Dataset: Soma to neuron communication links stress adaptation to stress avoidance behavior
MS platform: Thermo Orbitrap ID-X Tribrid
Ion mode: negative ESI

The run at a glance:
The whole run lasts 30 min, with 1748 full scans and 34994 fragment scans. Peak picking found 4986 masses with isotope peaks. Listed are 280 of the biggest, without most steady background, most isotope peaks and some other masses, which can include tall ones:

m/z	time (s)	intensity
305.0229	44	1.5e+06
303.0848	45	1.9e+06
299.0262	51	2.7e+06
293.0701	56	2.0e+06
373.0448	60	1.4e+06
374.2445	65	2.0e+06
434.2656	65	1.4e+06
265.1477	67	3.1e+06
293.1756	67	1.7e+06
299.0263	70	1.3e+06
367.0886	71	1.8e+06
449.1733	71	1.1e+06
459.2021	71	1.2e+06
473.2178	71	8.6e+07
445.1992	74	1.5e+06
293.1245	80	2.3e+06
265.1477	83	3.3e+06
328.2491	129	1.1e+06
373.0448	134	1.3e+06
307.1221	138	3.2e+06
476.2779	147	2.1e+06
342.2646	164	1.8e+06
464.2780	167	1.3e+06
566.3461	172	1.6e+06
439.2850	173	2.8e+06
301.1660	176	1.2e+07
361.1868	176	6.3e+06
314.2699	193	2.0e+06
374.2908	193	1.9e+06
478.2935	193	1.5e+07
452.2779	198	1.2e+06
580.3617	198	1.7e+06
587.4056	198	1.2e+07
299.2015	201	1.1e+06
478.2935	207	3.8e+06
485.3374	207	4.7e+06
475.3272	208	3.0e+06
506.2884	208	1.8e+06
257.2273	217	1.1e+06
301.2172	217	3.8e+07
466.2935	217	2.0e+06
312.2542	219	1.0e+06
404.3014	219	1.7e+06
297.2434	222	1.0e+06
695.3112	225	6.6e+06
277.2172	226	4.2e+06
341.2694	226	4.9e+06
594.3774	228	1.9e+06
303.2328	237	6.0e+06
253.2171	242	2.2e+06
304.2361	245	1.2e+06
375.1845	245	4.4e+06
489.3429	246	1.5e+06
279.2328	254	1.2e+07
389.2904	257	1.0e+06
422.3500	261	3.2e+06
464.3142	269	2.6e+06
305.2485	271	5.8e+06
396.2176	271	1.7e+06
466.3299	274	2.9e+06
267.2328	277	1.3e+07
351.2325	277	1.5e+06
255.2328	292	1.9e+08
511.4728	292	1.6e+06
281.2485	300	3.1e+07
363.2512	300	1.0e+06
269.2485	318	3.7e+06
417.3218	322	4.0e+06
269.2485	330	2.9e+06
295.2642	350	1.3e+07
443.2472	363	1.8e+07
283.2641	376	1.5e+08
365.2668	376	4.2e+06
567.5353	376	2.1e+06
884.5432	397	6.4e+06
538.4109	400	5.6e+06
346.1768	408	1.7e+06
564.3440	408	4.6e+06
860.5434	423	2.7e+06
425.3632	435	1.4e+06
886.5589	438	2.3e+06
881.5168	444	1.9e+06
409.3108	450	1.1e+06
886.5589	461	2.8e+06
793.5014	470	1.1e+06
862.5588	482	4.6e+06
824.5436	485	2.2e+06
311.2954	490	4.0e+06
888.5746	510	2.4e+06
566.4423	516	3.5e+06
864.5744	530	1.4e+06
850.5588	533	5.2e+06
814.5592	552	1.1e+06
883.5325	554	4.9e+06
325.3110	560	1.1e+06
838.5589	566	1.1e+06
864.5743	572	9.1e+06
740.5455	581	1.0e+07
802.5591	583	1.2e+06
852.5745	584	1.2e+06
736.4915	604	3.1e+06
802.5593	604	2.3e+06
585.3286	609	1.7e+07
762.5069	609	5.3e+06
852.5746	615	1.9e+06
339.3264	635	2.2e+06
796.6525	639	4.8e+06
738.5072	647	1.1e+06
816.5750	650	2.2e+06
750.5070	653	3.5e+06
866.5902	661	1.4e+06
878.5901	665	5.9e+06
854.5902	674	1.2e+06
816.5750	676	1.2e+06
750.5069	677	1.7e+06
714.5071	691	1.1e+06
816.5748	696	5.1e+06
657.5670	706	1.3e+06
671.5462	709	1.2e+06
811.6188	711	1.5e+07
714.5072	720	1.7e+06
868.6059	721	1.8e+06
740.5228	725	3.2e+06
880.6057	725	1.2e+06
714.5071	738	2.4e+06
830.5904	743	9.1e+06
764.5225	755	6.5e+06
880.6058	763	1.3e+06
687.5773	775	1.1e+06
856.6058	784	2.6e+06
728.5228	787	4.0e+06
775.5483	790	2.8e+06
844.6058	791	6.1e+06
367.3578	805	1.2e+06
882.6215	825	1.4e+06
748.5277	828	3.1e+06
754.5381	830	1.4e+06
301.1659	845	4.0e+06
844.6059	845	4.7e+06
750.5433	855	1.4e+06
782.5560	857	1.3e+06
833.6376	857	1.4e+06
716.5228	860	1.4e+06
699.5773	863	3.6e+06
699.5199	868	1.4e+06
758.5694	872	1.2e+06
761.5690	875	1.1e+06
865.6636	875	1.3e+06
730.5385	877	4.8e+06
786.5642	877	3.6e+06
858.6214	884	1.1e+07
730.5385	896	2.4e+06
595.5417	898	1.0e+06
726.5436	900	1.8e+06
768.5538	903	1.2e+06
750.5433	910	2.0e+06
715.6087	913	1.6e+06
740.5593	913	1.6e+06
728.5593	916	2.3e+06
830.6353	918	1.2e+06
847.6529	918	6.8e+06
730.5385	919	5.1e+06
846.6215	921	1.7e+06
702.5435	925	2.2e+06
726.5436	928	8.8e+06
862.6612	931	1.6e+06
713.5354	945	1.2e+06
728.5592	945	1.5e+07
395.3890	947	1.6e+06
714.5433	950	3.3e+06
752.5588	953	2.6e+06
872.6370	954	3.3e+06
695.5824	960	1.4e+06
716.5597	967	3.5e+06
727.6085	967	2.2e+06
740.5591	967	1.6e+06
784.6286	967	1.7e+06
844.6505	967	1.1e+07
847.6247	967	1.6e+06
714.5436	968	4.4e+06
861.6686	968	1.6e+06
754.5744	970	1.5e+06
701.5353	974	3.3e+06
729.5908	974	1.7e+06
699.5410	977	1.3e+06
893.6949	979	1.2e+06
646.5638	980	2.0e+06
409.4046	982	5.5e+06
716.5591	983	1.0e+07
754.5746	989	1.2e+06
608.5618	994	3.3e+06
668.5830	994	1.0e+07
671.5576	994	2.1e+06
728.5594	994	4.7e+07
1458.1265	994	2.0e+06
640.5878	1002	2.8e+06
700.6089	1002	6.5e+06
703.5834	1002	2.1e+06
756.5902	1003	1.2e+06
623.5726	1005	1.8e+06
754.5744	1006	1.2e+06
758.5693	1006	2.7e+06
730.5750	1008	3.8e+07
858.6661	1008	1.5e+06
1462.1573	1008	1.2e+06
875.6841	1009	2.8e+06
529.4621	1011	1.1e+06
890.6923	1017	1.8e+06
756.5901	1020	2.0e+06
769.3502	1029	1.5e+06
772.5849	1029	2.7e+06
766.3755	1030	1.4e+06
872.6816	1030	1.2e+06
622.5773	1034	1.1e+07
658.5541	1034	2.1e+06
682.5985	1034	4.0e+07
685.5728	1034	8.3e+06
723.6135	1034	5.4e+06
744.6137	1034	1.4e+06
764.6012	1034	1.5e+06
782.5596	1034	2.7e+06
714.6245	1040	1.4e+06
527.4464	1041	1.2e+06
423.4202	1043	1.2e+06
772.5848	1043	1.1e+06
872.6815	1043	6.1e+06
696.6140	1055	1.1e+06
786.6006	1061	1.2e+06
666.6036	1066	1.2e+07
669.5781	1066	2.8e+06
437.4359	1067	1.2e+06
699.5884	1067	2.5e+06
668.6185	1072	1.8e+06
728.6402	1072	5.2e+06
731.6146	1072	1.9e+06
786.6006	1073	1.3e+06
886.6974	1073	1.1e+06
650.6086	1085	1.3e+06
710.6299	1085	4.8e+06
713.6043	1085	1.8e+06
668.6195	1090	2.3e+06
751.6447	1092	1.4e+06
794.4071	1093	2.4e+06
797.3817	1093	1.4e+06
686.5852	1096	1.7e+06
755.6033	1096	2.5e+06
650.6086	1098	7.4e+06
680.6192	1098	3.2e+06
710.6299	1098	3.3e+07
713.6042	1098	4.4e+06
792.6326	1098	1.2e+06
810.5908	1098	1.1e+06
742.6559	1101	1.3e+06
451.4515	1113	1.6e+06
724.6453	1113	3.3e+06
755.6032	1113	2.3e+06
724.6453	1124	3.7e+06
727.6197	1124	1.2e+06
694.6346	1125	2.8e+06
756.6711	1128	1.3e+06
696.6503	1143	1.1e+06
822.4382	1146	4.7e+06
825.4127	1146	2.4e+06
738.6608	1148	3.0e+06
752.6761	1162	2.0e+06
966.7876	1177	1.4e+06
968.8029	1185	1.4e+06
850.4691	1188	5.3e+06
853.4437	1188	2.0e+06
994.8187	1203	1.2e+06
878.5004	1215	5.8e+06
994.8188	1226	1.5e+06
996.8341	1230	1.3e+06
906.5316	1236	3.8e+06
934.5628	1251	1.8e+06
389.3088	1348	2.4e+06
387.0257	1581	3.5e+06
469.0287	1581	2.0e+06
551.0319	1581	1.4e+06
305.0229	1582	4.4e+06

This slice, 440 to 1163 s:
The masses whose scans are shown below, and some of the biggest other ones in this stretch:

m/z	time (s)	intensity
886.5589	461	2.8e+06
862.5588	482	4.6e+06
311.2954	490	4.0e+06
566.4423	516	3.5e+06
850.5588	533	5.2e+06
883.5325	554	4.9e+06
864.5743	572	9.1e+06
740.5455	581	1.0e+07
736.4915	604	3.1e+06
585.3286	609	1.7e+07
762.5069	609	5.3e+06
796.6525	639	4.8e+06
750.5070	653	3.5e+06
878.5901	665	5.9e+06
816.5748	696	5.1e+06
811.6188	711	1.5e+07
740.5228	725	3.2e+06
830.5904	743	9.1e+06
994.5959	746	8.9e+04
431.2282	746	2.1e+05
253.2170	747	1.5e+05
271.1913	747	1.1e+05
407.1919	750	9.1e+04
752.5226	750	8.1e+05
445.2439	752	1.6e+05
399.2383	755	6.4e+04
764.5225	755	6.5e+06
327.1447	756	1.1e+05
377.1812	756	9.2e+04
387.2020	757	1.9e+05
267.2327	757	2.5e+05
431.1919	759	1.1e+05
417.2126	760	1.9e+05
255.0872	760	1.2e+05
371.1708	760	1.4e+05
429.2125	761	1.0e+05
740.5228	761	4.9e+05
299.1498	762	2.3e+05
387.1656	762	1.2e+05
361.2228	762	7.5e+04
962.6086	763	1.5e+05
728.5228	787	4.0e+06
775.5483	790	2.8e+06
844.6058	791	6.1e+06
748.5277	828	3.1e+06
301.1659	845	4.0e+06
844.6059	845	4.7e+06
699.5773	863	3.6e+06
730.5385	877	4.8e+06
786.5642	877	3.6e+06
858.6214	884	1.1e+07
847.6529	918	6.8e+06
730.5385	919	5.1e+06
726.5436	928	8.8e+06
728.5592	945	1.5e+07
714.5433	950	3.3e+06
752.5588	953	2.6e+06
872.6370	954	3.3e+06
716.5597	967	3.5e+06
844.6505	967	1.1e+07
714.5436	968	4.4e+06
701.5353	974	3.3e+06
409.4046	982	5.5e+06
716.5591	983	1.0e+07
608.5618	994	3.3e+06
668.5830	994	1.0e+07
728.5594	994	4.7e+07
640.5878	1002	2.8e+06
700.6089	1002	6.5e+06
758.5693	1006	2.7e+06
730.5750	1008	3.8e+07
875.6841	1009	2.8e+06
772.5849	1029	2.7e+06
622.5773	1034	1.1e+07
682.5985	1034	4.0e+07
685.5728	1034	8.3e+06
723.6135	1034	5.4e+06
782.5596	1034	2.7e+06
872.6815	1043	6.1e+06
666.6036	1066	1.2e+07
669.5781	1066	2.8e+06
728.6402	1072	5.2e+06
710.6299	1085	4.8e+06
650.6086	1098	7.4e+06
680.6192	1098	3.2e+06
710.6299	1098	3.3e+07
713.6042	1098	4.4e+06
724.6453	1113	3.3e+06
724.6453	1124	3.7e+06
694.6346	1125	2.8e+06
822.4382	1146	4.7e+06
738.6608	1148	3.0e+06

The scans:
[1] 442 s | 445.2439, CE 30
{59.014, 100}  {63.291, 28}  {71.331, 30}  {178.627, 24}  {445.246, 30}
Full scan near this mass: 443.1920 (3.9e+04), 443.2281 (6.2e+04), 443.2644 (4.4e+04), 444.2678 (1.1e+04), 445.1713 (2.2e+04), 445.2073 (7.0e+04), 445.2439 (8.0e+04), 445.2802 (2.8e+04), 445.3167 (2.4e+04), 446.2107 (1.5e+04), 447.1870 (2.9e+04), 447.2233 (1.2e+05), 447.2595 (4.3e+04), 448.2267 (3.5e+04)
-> Best ion formula, uncertain: C22H37O9-. A better scan would help confirm this. The spectrum may be mixed.
Peak formulas, by exact mass:
  445.246 C22H37O9- precursor
  59.014 C2H3O2-

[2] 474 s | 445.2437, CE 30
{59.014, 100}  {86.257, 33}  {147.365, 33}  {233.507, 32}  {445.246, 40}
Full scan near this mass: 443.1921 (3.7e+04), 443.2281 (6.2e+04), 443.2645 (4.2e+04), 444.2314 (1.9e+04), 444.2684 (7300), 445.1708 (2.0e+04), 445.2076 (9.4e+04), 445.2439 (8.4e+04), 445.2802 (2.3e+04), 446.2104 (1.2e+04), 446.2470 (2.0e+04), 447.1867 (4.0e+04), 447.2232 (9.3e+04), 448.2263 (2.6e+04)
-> Best ion formula, uncertain: C22H37O9-. A better scan would help confirm this. The spectrum may be mixed.
Peak formulas, by exact mass:
  445.246 C22H37O9- precursor
  59.014 C2H3O2-

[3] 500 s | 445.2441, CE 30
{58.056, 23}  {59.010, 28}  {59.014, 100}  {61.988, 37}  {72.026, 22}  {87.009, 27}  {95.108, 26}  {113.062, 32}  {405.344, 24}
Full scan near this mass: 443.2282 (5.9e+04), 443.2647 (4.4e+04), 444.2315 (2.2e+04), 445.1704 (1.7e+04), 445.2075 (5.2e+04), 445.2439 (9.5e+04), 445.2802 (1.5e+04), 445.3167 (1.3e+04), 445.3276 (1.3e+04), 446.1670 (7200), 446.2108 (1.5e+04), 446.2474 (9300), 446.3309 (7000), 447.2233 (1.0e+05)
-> Best ion formula, uncertain: C22H37O9-. A better scan would help confirm this. Some main peaks are unassigned, so the spectrum may be mixed. The spectrum may be mixed.

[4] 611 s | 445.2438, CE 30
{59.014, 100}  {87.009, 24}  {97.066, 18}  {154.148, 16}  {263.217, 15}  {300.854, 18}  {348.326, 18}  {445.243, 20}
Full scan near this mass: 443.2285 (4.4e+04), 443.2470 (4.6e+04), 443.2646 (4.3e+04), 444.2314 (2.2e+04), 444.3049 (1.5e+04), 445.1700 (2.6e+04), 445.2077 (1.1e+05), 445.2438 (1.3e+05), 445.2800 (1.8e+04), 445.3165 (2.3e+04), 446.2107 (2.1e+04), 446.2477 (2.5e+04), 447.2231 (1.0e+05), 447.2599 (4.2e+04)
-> Best ion formula, uncertain: C22H37O9-. A better scan would help confirm this. The spectrum may be mixed.
Peak formulas, by exact mass:
  445.243 C22H37O9- precursor
  97.066 C6H9O-
  87.009 C3H3O3-
  59.014 C2H3O2-

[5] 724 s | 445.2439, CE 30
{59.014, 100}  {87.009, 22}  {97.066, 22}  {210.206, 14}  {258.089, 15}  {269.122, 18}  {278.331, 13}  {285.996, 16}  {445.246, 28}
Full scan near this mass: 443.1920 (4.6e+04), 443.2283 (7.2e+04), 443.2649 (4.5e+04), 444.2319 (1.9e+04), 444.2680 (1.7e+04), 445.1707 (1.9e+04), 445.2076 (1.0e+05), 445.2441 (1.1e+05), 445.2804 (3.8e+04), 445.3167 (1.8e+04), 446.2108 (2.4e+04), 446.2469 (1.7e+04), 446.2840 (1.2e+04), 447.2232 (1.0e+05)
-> Best ion formula, uncertain: C22H37O9-. A better scan would help confirm this. The spectrum may be mixed.
Peak formulas, by exact mass:
  445.246 C22H37O9- precursor
  97.066 C6H9O-
  87.009 C3H3O3-
  59.014 C2H3O2-

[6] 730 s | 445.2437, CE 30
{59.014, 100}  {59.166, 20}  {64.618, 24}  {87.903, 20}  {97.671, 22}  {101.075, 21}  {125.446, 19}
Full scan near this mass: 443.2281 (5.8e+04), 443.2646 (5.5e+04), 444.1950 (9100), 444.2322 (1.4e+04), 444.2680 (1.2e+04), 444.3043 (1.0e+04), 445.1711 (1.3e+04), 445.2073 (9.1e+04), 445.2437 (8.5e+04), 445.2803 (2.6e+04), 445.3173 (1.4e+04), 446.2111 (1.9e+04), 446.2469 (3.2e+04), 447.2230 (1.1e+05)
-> Best ion formula, uncertain: C22H37O9-. A better scan would help confirm this. Some main peaks are unassigned, so the spectrum may be mixed. The spectrum may be mixed.

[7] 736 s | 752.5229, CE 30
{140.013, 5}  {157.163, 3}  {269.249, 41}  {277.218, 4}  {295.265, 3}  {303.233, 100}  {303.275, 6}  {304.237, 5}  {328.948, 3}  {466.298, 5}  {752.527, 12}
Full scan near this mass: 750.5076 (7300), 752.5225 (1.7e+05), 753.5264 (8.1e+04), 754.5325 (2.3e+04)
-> Lipid: PE 17:0_20:4 (C42H76NO8P, [M-H]-).
Peak formulas, by exact mass:
  752.527 C42H75NO8P- precursor
  303.233 C20H31O2-
  269.249 C17H33O2-

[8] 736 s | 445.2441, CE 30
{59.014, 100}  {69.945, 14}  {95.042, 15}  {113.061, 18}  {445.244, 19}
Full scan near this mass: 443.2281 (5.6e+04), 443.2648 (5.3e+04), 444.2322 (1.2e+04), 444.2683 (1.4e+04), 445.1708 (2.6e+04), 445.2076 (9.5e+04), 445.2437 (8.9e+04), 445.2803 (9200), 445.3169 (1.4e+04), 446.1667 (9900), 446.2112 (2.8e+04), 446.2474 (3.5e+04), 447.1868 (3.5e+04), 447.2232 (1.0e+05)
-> Best ion formula, uncertain: C22H37O9-. A better scan would help confirm this. The spectrum may be mixed.
Peak formulas, by exact mass:
  445.244 C22H37O9- precursor
  113.061 C6H9O2-
  59.014 C2H3O2-

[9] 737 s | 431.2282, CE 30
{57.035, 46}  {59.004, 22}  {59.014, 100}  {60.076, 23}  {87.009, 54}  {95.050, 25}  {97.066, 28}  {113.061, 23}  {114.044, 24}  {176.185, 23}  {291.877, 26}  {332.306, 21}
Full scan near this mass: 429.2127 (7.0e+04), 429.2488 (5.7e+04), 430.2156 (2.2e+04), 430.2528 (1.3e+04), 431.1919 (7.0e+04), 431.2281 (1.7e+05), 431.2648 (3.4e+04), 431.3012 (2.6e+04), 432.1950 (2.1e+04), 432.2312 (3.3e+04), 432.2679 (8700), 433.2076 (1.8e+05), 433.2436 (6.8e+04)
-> The ion is C21H35O9-.
Peak formulas, by exact mass:
  113.061 C6H9O2-
  97.066 C6H9O-
  95.050 C6H7O-
  87.009 C3H3O3-
  59.014 C2H3O2-
  57.035 C3H5O-

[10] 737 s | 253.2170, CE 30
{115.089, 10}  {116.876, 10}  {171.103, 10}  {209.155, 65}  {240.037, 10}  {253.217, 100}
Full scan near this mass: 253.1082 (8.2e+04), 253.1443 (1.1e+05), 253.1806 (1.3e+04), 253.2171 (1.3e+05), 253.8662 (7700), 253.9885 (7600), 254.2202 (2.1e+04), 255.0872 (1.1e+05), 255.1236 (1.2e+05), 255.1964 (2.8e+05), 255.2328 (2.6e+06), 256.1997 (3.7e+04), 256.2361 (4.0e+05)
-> The ion is C16H29O2-. May be an in-source fragment.
Peak formulas, by exact mass:
  253.217 C16H29O2- precursor
  209.155 C13H21O2- (loss of C3H8)

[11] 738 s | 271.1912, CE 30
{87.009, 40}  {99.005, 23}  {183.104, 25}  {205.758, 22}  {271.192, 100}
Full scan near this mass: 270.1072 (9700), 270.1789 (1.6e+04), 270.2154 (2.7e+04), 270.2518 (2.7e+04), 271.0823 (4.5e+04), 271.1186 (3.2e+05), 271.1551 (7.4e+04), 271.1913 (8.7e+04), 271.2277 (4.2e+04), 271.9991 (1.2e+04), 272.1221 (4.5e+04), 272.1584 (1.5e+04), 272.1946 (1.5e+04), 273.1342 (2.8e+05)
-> The ion is C15H27O4-.
Peak formulas, by exact mass:
  271.192 C15H27O4- precursor
  183.104 C10H15O3- (loss of C5H12O)
  87.009 C3H3O3- (loss of C12H24O)

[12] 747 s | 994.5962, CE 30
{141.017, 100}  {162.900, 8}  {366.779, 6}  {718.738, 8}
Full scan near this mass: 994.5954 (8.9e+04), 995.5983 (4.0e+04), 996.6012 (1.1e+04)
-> Best ion formula, uncertain: C51H88F3NO12P-. Another ion of the same compound would help confirm this.
Peak formulas, by exact mass:
  141.017 C4H4F3O2-

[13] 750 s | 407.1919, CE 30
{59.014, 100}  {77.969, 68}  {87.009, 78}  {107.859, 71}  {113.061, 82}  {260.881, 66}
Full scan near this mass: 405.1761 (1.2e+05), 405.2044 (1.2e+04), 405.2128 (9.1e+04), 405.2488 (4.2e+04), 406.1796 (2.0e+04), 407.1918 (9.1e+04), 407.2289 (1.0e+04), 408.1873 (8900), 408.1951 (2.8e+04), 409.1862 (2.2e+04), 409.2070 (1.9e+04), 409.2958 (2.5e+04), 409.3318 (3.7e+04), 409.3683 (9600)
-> The ion is C18H31O10-. Another ion of the same compound would help confirm this.
Peak formulas, by exact mass:
  113.061 C6H9O2-
  87.009 C3H3O3-
  59.014 C2H3O2-

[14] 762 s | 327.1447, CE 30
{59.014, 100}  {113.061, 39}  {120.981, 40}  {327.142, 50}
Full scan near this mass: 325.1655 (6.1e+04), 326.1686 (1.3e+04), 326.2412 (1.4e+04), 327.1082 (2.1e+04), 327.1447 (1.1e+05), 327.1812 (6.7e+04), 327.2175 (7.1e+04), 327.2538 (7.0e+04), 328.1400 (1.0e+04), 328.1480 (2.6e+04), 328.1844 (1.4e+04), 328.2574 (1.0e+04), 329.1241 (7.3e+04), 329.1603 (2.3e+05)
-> Best ion formula, uncertain: C16H23O7-. The spectrum may be mixed.
Peak formulas, by exact mass:
  327.142 C16H23O7- precursor
  113.061 C6H9O2-
  59.014 C2H3O2-

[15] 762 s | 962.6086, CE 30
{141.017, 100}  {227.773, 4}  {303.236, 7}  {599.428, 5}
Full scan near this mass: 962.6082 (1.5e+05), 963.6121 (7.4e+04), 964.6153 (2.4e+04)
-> Best ion formula, uncertain: C51H90NNaO12P-. Another ion of the same compound would help confirm this.
Peak formulas, by exact mass:
  141.017 C4H6NaO4-

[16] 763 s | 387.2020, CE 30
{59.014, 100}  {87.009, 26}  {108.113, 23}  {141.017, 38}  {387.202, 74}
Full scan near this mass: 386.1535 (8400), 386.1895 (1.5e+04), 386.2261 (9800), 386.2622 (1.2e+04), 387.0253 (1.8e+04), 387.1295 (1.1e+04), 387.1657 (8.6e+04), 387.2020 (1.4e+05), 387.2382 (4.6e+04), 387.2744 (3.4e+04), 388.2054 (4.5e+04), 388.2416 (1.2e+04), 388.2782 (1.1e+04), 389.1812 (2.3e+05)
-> Best ion formula, uncertain: C19H31O8-. The spectrum may be mixed.
Peak formulas, by exact mass:
  387.202 C19H31O8- precursor
  87.009 C3H3O3-
  59.014 C2H3O2-

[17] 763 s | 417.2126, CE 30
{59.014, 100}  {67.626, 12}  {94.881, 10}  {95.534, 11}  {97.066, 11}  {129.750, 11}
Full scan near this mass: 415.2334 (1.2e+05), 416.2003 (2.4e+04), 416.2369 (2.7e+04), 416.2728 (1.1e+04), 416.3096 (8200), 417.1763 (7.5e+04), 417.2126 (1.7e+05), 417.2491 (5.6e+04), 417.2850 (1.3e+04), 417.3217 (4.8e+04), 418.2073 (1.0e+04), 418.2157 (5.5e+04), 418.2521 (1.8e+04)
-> Best ion formula, uncertain: C20H33O9-. The spectrum may be mixed.
Peak formulas, by exact mass:
  97.066 C6H9O-
  59.014 C2H3O2-

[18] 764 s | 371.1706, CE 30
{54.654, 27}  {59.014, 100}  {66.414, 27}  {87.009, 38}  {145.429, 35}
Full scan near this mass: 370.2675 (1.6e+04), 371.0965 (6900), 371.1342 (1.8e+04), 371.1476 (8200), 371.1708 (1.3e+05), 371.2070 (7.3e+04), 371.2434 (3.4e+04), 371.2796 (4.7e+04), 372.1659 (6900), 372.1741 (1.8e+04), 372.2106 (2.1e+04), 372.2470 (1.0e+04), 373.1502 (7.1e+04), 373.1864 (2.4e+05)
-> The ion is C18H27O8-. The spectrum may be mixed.
Peak formulas, by exact mass:
  87.009 C3H3O3-
  59.014 C2H3O2-

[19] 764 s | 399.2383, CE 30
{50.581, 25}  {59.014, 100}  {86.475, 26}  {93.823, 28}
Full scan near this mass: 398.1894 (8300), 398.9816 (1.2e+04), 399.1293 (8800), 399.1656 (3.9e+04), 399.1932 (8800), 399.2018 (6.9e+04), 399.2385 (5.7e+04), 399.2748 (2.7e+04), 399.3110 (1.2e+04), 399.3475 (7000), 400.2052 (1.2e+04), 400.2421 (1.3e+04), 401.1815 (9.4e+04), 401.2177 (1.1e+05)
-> The ion is C21H35O7-. A better scan would help confirm this. The spectrum may be mixed.
Peak formulas, by exact mass:
  59.014 C2H3O2-

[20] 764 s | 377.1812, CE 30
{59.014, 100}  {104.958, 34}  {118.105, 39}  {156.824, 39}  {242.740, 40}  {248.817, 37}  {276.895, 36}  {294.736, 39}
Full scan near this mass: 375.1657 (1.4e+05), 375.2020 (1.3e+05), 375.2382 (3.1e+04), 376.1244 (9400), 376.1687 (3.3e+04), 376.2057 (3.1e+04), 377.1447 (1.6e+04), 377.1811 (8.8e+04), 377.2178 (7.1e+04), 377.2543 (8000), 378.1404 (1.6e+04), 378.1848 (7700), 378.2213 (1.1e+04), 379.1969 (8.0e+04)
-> Best ion formula, uncertain: C17H29O9-. A better scan would help confirm this. Some main peaks are unassigned, so the spectrum may be mixed. The spectrum may be mixed.

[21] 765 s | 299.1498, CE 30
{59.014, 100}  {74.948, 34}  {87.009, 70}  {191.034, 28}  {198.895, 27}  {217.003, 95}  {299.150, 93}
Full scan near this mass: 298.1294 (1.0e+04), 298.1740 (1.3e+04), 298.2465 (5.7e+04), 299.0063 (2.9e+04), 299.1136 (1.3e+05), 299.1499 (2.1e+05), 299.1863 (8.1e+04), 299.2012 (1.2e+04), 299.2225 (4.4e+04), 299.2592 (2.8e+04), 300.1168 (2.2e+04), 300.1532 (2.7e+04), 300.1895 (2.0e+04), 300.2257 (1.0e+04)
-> Best ion formula, uncertain: C15H23O6-. A better scan would help confirm this. The spectrum may be mixed.

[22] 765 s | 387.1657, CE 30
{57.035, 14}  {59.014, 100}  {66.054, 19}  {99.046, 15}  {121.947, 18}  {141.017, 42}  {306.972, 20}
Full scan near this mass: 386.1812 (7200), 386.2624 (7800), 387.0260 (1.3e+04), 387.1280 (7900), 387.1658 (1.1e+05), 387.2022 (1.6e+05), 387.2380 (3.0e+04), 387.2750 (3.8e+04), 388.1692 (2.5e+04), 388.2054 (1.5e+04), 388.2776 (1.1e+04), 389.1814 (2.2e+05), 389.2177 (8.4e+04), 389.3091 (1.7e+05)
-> Best ion formula, uncertain: C18H27O9-. The spectrum may be mixed.
Peak formulas, by exact mass:
  99.046 C5H7O2-
  59.014 C2H3O2-
  57.035 C3H5O-

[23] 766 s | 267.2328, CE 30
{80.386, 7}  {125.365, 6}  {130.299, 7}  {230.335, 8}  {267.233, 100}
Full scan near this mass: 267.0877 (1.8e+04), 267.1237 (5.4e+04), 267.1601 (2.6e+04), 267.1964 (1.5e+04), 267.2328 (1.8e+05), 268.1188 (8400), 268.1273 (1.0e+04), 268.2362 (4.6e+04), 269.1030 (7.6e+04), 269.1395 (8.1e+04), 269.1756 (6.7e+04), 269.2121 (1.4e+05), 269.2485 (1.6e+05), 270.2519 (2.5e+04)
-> Best ion formula, uncertain: C17H31O2-. A better scan would help confirm this.

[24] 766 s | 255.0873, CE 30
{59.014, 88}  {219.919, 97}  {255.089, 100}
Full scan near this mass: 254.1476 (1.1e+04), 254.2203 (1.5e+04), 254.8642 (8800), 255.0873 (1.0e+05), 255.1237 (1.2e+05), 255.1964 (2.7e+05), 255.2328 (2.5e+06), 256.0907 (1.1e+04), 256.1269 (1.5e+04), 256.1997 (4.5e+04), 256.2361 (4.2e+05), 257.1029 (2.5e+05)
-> Best ion formula, uncertain: C12H15O6-. A better scan would help confirm this. The spectrum may be mixed.

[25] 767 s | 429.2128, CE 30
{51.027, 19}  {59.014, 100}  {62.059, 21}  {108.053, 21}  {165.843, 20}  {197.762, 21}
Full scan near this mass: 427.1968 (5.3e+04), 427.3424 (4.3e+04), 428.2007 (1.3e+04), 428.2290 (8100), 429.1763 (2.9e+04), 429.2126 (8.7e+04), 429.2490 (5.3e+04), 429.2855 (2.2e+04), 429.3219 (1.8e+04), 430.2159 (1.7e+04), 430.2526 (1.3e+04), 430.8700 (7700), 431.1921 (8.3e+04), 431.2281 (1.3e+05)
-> Best ion formula, uncertain: C21H33O9-. A better scan would help confirm this. Some main peaks are unassigned, so the spectrum may be mixed. The spectrum may be mixed.

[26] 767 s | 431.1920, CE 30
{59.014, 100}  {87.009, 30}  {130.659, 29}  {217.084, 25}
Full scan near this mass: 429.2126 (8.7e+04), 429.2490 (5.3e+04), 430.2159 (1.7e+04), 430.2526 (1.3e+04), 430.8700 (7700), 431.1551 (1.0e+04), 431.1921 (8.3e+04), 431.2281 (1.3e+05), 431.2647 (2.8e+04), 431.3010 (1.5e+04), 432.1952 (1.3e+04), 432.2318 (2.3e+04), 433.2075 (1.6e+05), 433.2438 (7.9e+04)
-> The ion is C20H31O10-. A better scan would help confirm this. The spectrum may be mixed.
Peak formulas, by exact mass:
  87.009 C3H3O3-
  59.014 C2H3O2-

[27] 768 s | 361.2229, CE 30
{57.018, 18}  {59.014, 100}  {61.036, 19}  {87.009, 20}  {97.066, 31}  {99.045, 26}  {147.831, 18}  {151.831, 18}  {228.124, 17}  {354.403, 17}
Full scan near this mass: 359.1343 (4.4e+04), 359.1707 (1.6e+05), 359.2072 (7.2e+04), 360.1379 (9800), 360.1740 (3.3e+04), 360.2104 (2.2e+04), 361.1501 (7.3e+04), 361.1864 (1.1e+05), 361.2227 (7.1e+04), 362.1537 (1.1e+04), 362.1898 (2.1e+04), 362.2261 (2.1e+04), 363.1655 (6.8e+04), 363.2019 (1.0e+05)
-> Best ion formula, uncertain: C18H33O7-. The spectrum may be mixed.
Peak formulas, by exact mass:
  99.045 C5H7O2-
  97.066 C6H9O-
  87.009 C3H3O3-
  59.014 C2H3O2-

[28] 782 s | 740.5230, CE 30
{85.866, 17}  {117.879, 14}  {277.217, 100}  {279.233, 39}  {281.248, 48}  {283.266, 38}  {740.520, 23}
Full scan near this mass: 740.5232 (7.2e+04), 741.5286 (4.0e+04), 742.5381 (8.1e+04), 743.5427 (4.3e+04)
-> C41H75NO8P-; most likely C41H76NO8P as [M-H]-. No structure assigned.
Peak formulas, by exact mass:
  740.520 C41H75NO8P- precursor
  281.248 C18H33O2-
  279.233 C18H31O2-
  277.217 C18H29O2-

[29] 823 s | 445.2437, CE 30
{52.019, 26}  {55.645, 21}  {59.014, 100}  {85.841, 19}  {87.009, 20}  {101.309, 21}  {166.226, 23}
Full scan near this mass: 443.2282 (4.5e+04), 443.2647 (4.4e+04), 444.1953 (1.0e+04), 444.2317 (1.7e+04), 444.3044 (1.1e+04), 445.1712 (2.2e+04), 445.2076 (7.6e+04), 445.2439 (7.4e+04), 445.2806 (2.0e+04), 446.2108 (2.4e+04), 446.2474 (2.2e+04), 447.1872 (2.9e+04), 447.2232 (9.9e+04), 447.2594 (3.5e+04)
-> Best ion formula, uncertain: C22H37O9-. A better scan would help confirm this. The spectrum may be mixed.
Peak formulas, by exact mass:
  87.009 C3H3O3-
  59.014 C2H3O2-

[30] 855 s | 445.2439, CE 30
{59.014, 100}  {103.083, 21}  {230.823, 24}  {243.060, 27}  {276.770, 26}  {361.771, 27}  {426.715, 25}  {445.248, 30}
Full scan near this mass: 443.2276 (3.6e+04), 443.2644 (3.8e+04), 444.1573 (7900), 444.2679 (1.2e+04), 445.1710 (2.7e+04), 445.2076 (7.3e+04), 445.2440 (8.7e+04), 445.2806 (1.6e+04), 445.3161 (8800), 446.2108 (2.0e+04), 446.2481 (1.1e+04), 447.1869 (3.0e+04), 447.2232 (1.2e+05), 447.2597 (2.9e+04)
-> The ion is C22H37O9-. A better scan would help confirm this. Some main peaks are unassigned, so the spectrum may be mixed. The spectrum may be mixed.

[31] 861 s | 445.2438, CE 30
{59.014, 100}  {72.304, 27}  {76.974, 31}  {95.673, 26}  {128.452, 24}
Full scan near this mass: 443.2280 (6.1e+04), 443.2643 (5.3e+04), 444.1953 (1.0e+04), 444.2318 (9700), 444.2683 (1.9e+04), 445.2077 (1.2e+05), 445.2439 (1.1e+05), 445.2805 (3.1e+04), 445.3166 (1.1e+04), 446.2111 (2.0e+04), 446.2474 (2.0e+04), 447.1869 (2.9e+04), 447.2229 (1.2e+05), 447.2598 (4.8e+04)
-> The ion is C22H37O9-. A better scan would help confirm this. Some main peaks are unassigned, so the spectrum may be mixed. The spectrum may be mixed.

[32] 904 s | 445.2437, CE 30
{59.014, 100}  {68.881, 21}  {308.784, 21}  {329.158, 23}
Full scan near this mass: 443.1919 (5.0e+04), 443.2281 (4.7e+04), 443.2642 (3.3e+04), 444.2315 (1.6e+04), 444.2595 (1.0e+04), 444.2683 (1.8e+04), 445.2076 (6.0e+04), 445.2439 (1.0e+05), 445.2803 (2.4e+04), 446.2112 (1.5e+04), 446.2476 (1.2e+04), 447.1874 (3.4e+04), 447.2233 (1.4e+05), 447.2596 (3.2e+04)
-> Best ion formula, uncertain: C22H37O9-. A better scan would help confirm this.
Peak formulas, by exact mass:
  59.014 C2H3O2-

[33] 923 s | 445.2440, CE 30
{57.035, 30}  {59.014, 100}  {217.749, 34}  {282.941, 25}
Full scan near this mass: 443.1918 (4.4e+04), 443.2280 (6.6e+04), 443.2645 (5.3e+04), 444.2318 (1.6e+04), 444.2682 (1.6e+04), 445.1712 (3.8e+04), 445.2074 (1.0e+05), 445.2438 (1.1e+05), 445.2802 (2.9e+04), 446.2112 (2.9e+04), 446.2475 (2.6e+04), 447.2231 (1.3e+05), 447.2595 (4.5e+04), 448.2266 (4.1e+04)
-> Best ion formula, uncertain: C22H37O9-. A better scan would help confirm this. The spectrum may be mixed.
Peak formulas, by exact mass:
  59.014 C2H3O2-
  57.035 C3H5O-

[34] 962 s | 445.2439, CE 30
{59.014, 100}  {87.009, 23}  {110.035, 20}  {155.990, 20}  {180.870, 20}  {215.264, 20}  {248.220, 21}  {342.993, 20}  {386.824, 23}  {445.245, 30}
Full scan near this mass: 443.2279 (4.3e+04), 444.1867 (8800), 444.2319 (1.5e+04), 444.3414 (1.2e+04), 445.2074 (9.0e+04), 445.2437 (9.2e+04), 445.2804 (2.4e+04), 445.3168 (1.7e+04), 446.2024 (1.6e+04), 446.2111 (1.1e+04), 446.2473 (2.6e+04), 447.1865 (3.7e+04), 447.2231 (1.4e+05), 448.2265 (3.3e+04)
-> Best ion formula, uncertain: C22H37O9-. A better scan would help confirm this. The spectrum may be mixed.
Peak formulas, by exact mass:
  445.245 C22H37O9- precursor
  87.009 C3H3O3-
  59.014 C2H3O2-

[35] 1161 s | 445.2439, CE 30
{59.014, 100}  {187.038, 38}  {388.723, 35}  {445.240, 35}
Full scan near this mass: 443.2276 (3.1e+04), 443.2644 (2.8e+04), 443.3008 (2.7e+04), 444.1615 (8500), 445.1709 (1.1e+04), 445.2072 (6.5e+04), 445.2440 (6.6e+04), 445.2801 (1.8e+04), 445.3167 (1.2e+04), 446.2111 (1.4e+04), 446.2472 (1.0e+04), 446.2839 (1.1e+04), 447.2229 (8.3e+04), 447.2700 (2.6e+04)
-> Best ion formula, uncertain: C22H37O9-. A better scan would help confirm this. The spectrum may be mixed.
Peak formulas, by exact mass:
  445.240 C22H37O9- precursor
  59.014 C2H3O2-

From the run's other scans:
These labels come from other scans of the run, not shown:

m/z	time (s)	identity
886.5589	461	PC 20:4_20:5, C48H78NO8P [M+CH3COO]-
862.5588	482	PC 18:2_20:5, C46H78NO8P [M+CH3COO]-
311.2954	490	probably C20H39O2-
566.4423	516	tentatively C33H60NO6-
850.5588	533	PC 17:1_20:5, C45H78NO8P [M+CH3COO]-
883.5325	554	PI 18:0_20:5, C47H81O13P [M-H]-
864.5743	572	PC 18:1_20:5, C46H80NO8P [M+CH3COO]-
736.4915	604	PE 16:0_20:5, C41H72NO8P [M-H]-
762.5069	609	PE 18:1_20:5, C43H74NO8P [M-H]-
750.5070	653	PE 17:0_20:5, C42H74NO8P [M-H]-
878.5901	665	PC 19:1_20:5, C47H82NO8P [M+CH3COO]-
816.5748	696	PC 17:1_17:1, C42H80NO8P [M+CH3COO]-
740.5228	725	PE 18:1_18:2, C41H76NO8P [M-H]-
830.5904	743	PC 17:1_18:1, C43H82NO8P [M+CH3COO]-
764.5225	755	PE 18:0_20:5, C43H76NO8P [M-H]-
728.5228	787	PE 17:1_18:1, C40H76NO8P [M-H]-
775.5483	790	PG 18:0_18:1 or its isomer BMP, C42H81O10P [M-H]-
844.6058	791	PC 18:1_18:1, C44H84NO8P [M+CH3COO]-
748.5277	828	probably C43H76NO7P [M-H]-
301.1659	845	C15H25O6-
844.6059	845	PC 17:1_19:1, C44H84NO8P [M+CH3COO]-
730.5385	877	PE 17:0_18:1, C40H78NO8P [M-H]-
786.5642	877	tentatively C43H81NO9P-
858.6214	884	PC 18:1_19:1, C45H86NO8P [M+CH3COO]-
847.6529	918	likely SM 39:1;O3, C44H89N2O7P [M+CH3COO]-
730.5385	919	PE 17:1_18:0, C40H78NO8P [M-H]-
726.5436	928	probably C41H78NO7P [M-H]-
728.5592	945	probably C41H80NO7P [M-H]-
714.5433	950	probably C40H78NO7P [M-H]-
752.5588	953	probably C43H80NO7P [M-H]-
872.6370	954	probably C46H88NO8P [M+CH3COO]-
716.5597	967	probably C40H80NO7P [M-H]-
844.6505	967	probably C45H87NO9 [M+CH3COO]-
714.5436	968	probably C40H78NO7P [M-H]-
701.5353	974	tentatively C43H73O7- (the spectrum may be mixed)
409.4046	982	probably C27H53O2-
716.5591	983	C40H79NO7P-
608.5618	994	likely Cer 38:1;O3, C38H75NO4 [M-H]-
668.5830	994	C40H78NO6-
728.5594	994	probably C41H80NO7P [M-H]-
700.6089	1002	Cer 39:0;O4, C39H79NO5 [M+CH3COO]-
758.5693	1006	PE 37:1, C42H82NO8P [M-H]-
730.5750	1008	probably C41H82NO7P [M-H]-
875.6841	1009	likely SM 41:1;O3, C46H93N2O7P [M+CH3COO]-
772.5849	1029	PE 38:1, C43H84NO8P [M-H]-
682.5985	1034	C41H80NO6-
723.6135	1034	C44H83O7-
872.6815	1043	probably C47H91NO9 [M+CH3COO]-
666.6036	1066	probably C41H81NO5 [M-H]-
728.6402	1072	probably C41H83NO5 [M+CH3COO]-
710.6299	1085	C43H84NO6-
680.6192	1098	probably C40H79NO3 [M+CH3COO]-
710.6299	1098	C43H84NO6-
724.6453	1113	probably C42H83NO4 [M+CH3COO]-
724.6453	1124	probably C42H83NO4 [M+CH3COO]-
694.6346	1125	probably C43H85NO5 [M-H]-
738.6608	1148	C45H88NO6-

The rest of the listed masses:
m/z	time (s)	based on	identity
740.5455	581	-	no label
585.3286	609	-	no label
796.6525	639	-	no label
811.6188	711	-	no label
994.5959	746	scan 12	tentatively C51H88F3NO12P-
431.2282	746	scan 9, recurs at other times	C21H35O9- (perhaps background, or a peak's tail)
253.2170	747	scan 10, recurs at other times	C16H29O2- (perhaps background, or a peak's tail)
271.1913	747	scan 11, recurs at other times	C15H27O4- (perhaps background, or a peak's tail)
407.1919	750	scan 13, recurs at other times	probably C18H31O10- (perhaps background, or a peak's tail)
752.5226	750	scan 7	PE 17:0_20:4, C42H76NO8P [M-H]-
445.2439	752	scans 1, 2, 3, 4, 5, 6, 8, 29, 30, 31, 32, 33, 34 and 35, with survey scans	probably an isotope peak of 443.2470, and not the ion that its scan alone suggests
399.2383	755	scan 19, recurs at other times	probably C21H35O7- (the spectrum may be mixed) (perhaps background, or a peak's tail)
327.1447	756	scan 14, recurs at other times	tentatively C16H23O7- (the spectrum may be mixed) (perhaps background, or a peak's tail)
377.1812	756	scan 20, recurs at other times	tentatively C17H29O9- (the spectrum may be mixed) (perhaps background, or a peak's tail)
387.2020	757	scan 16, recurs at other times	tentatively C19H31O8- (the spectrum may be mixed) (perhaps background, or a peak's tail)
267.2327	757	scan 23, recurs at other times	tentatively C17H31O2- (perhaps background, or a peak's tail)
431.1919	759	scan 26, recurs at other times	probably C20H31O10- (the spectrum may be mixed) (perhaps background, or a peak's tail)
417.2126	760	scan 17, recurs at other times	tentatively C20H33O9- (the spectrum may be mixed) (perhaps background, or a peak's tail)
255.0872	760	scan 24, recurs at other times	tentatively C12H15O6- (the spectrum may be mixed) (perhaps background, or a peak's tail)
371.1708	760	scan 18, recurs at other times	C18H27O8- (the spectrum may be mixed) (perhaps background, or a peak's tail)
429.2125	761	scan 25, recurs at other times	tentatively C21H33O9- (the spectrum may be mixed) (perhaps background, or a peak's tail)
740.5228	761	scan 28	probably C41H76NO8P [M-H]-
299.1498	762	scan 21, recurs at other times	tentatively C15H23O6- (the spectrum may be mixed) (perhaps background, or a peak's tail)
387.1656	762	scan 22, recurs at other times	tentatively C18H27O9- (the spectrum may be mixed) (perhaps background, or a peak's tail)
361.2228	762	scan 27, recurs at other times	tentatively C18H33O7- (the spectrum may be mixed) (perhaps background, or a peak's tail)
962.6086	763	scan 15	tentatively C51H90NNaO12P-
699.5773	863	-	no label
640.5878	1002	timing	probably [M-H]- of the molecule that gives 700.6089 (Cer 39:0;O4)
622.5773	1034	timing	probably [M-H]- of the molecule that gives 682.5985 (C39H77NO4)
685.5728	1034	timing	probably [M+NO3]- of the molecule that gives 682.5985 (C39H77NO4)
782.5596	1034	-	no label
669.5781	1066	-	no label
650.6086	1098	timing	probably [M-H]- of the molecule that gives 710.6299 (C41H81NO4)
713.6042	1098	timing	probably [M+NO3]- of the molecule that gives 710.6299 (C41H81NO4)
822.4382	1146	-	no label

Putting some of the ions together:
- At 1002 s, 2 masses probably come from one molecule, Cer 39:0;O4 (C39H79NO5): 700.6089 [M+CH3COO]- and 640.5878 [M-H]-.
- At 1034 s, 3 masses probably come from one molecule, C39H77NO4: 682.5985 [M+CH3COO]-, 622.5773 [M-H]- and 685.5728 [M+NO3]-.
- At 1098 s, 3 masses probably come from one molecule, C41H81NO4: 710.6299 [M+CH3COO]-, 650.6086 [M-H]- and 713.6042 [M+NO3]-.